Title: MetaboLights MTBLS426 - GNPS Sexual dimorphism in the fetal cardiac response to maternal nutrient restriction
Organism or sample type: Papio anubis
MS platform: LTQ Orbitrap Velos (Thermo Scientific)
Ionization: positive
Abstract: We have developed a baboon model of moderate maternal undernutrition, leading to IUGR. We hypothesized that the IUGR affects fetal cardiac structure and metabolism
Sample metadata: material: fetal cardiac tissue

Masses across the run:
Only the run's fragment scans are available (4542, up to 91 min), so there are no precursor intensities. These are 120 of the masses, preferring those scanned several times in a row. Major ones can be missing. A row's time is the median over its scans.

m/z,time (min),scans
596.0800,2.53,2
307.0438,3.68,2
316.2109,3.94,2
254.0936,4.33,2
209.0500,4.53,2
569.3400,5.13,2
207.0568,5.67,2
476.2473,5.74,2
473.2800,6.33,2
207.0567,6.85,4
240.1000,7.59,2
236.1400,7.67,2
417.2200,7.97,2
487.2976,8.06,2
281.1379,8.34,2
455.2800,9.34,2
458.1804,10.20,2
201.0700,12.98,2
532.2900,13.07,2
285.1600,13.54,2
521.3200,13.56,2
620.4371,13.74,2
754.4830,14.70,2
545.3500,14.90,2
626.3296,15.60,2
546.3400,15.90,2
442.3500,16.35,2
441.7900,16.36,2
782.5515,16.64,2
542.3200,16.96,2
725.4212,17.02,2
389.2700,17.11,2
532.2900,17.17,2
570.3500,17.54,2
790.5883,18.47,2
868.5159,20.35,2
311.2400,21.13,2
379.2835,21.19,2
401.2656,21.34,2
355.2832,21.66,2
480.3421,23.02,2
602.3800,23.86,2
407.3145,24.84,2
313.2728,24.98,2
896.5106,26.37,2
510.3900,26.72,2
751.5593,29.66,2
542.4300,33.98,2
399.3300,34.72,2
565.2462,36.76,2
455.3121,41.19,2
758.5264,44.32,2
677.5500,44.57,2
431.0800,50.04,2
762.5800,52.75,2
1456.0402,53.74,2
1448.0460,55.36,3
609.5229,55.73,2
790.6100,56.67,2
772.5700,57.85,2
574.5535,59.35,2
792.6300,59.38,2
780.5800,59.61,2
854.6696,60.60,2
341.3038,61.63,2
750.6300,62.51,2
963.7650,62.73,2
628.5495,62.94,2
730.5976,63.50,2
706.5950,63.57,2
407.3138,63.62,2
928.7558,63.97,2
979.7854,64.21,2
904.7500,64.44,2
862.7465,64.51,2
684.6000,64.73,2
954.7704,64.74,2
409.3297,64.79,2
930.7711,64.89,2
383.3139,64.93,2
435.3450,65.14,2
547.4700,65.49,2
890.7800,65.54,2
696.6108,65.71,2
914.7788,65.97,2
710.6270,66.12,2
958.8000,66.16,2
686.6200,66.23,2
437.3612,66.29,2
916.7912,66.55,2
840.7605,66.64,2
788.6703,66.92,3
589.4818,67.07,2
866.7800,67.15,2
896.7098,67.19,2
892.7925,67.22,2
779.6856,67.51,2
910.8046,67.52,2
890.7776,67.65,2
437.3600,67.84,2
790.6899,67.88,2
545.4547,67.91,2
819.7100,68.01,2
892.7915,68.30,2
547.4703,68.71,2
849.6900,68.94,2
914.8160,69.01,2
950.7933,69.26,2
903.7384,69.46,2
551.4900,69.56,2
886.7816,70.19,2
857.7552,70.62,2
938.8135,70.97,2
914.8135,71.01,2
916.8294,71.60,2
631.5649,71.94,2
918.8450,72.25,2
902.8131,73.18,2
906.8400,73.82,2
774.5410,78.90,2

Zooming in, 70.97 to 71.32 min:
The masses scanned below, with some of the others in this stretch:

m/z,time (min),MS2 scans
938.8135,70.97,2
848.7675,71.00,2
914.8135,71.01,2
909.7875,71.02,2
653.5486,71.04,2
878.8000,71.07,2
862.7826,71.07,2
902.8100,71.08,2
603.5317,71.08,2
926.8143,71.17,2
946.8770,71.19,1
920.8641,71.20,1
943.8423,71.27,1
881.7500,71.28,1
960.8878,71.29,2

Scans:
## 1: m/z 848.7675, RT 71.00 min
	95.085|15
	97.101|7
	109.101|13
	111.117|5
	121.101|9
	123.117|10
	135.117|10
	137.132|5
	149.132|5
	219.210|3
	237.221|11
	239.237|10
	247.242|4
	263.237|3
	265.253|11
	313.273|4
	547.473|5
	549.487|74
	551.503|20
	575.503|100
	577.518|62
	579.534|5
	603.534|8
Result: Level 3: TG 50:2 | C53H98O6 | [M+NH4]+. Sum composition; the individual chains are not resolved.
Peak assignments:
95.085 C7H11+
97.101 C7H13+
109.101 C8H13+
111.117 C8H15+
121.101 C9H13+
123.117 C9H15+
135.117 C10H15+
137.132 C10H17+
149.132 C11H17+
237.221 C16H29O+
239.237 C16H31O+
265.253 C18H33O+
313.273 C19H37O3+
547.473 C35H63O4+
549.487 C35H65O4+
551.503 C35H67O4+
575.503 C37H67O4+
577.518 C37H69O4+
579.534 C37H71O4+
603.534 C39H71O4+

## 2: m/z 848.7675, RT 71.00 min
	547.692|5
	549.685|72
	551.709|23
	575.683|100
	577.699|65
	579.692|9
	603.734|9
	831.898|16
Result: Best ion formula, uncertain: C53H102NO6+.

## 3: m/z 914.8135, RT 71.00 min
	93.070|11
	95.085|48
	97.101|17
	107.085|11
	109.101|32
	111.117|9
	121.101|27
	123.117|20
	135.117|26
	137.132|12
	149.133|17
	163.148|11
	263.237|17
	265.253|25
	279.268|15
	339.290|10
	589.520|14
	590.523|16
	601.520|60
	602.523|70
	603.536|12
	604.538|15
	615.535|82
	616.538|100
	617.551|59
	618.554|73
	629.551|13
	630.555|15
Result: Level 3: TG 55:4 | C58H104O6 | [M+NH4]+. Sum composition; the individual chains are not resolved.
Peak assignments:
93.070 C7H9+
95.085 C7H11+
97.101 C7H13+
107.085 C8H11+
109.101 C8H13+
111.117 C8H15+
121.101 C9H13+
123.117 C9H15+
135.117 C10H15+
137.132 C10H17+
149.133 C11H17+
163.148 C12H19+
263.237 C18H31O+
265.253 C18H33O+
279.268 C19H35O+
339.290 C21H39O3+
589.520 C38H69O4+
601.520 C39H69O4+
602.523 C39H70O4+•
603.536 C39H71O4+
615.535 C40H71O4+
616.538 C40H72O4+•
617.551 C40H73O4+
618.554 C40H74O4+•
629.551 C41H73O4+
630.555 C41H74O4+•

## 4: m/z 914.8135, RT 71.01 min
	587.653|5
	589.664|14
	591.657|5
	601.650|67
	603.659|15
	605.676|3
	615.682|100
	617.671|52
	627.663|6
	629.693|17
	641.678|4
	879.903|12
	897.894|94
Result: Composition C58H108NO6+; not identified further. Likely class: Glycerolipids. This scan alone may not settle the call.
Peak assignments:
589.664 C42H85+
615.682 C44H87+
629.693 C45H89+

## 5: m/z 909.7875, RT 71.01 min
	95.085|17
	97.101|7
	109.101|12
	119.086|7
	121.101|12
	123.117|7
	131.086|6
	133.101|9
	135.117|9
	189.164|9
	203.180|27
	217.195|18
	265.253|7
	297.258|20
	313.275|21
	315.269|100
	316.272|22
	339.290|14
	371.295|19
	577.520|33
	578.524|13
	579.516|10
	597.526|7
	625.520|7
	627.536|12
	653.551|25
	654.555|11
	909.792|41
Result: Likely formula C59H104O6 ([M+H]+, ion C59H105O6+).
Peak assignments:
95.085 C7H11+
97.101 C7H13+
109.101 C8H13+
119.086 C9H11+
121.101 C9H13+
123.117 C9H15+
131.086 C10H11+
133.101 C10H13+
135.117 C10H15+
189.164 C14H21+
203.180 C15H23+
217.195 C16H25+
265.253 C18H33O+
297.258 C22H33+
313.275 C19H37O3+
315.269 C22H35O+
339.290 C21H39O3+
371.295 C25H39O2+
577.520 C37H69O4+
579.516 C40H67O2+
597.526 C40H69O3+
625.520 C41H69O4+
627.536 C41H71O4+
653.551 C43H73O4+
909.792 C59H105O6+ precursor

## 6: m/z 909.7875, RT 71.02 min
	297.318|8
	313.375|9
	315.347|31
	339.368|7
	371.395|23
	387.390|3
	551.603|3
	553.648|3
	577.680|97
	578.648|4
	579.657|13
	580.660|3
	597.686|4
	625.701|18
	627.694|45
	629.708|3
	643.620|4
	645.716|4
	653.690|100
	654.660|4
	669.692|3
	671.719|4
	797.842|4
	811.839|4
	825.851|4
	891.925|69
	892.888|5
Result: Best ion formula, uncertain: C59H105O6+. This scan alone may not settle the call.

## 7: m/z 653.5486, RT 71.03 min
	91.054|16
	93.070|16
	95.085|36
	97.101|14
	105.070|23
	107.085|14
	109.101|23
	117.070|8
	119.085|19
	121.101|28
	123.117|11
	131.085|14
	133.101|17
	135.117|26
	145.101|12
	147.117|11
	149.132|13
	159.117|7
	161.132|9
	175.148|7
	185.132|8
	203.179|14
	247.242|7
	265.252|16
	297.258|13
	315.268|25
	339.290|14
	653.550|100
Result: Level 4: C43H73O4+.
Peak assignments:
91.054 C7H7+
93.070 C7H9+
95.085 C7H11+
97.101 C7H13+
105.070 C8H9+
107.085 C8H11+
109.101 C8H13+
117.070 C9H9+
119.085 C9H11+
121.101 C9H13+
123.117 C9H15+
131.085 C10H11+
133.101 C10H13+
135.117 C10H15+
145.101 C11H13+
147.117 C11H15+
149.132 C11H17+
159.117 C12H15+
161.132 C12H17+
175.148 C13H19+
185.132 C14H17+
203.179 C15H23+
247.242 C18H31+
265.252 C18H33O+
297.258 C22H33+
315.268 C22H35O+
339.290 C21H39O3+
653.550 C43H73O4+ precursor

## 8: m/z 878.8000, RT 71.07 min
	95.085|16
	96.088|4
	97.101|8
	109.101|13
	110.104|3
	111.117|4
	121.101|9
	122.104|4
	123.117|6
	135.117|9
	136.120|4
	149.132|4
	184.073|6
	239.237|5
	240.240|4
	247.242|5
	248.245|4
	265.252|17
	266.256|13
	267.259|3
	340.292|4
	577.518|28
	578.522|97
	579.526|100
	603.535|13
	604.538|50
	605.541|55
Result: By mass alone: 135.117 C10H15+, 123.117 C9H15+, 121.101 C9H13+, 109.101 C8H13+, 97.101 C7H13+, 95.085 C7H11+. Formula: undetermined. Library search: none.

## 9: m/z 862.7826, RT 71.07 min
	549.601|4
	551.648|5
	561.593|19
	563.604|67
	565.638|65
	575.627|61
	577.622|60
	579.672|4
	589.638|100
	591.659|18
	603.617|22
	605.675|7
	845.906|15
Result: Best ion formula, uncertain: C54H104NO6+. This scan alone may not settle the call.

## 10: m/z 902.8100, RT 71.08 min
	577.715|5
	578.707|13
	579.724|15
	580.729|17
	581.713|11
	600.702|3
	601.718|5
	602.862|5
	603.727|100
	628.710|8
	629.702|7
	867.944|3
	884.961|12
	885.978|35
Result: Composition C57H108NO6+; not identified further. This scan alone may not settle the call.

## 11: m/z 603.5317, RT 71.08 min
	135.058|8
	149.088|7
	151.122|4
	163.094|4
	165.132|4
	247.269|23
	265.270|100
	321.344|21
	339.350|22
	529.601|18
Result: Composition C39H71O4+; not identified further. This scan alone may not settle the call. Some main peaks are unassigned, so the spectrum may be mixed.

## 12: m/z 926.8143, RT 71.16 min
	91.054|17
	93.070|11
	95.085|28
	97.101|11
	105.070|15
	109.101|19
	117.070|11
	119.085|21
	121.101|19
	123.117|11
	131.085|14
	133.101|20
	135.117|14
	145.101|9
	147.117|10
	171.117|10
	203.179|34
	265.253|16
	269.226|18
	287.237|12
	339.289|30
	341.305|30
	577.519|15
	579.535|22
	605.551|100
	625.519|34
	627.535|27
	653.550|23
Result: triacylglycerol; TG 56:5; C59H104O6; [M+NH4]+.
Peak assignments:
91.054 C7H7+
93.070 C7H9+
95.085 C7H11+
97.101 C7H13+
105.070 C8H9+
109.101 C8H13+
117.070 C9H9+
119.085 C9H11+
121.101 C9H13+
123.117 C9H15+
131.085 C10H11+
133.101 C10H13+
135.117 C10H15+
145.101 C11H13+
147.117 C11H15+
171.117 C13H15+
203.179 C15H23+
265.253 C18H33O+
269.226 C20H29+
287.237 C20H31O+
339.289 C21H39O3+
341.305 C21H41O3+
577.519 C37H69O4+
579.535 C37H71O4+
605.551 C39H73O4+
625.519 C41H69O4+
627.535 C41H71O4+
653.550 C43H73O4+

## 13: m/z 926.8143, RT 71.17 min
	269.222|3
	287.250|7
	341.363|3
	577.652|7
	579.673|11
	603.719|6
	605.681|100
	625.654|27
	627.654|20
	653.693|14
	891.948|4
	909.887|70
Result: Best ion formula, uncertain: C59H108NO6+.
Peak assignments:
625.654 C44H83N+•
653.693 C47H89+

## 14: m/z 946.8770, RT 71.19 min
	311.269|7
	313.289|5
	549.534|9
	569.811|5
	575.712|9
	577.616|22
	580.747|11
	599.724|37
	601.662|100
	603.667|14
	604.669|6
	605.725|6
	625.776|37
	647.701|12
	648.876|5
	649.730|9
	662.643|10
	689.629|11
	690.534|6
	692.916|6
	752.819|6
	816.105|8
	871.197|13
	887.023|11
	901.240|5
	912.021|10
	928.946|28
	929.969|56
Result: Best ion formula, uncertain: C60H116NO6+.

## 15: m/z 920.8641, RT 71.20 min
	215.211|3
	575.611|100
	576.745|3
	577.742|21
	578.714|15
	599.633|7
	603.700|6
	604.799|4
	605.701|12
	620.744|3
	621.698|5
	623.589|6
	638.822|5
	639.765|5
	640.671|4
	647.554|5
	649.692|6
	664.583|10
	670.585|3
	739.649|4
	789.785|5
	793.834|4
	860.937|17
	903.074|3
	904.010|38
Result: Best ion formula, uncertain: C58H114NO6+.
Peak assignments:
575.611 C40H79O+
664.583 C41H78NO5+
789.785 C56H101O+
793.834 C53H109O3+

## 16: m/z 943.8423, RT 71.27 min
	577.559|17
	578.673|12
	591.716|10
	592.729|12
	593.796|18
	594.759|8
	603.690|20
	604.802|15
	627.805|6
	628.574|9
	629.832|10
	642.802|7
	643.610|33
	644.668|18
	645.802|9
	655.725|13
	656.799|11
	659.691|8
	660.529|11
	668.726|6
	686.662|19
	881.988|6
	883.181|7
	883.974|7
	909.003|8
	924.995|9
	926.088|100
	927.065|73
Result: Best ion formula, uncertain: C59H111N2O6+. This ion alone may not settle the call.

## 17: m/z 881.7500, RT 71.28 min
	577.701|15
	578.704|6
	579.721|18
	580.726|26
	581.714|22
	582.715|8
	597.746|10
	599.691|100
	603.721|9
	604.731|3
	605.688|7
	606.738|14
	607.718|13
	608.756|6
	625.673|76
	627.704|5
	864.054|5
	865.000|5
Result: Composition C55H102NaO6+; not identified further. This scan alone may not settle the call.

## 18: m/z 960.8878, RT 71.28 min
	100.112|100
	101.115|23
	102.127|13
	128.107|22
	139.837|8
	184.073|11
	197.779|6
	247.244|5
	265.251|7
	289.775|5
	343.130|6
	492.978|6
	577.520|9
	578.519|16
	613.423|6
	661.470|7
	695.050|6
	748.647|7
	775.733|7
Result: By mass alone: 102.127 C6H16N+, 100.112 C6H14N+. Formula: undetermined. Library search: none.

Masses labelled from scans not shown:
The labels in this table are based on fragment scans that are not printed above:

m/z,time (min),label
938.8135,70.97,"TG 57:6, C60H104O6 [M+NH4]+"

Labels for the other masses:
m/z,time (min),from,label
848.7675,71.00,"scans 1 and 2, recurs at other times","TG 50:2, C53H98O6 [M+NH4]+ (perhaps background, or a peak's tail)"
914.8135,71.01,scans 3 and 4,"TG 55:4, C58H104O6 [M+NH4]+"
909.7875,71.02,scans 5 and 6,probably C59H104O6 [M+H]+
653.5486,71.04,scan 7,C43H73O4+
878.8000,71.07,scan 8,unknown
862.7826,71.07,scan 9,tentatively C54H104NO6+
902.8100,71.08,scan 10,probably C57H108NO6+
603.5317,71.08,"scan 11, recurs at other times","probably C39H71O4+ (the spectrum may be mixed) (perhaps background, or a peak's tail)"
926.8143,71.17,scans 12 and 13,"TG 56:5, C59H104O6 [M+NH4]+"
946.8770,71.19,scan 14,tentatively C60H116NO6+
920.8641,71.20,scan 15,tentatively C58H114NO6+
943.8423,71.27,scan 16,tentatively C59H111N2O6+
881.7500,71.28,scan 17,probably C55H102NaO6+
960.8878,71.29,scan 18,unknown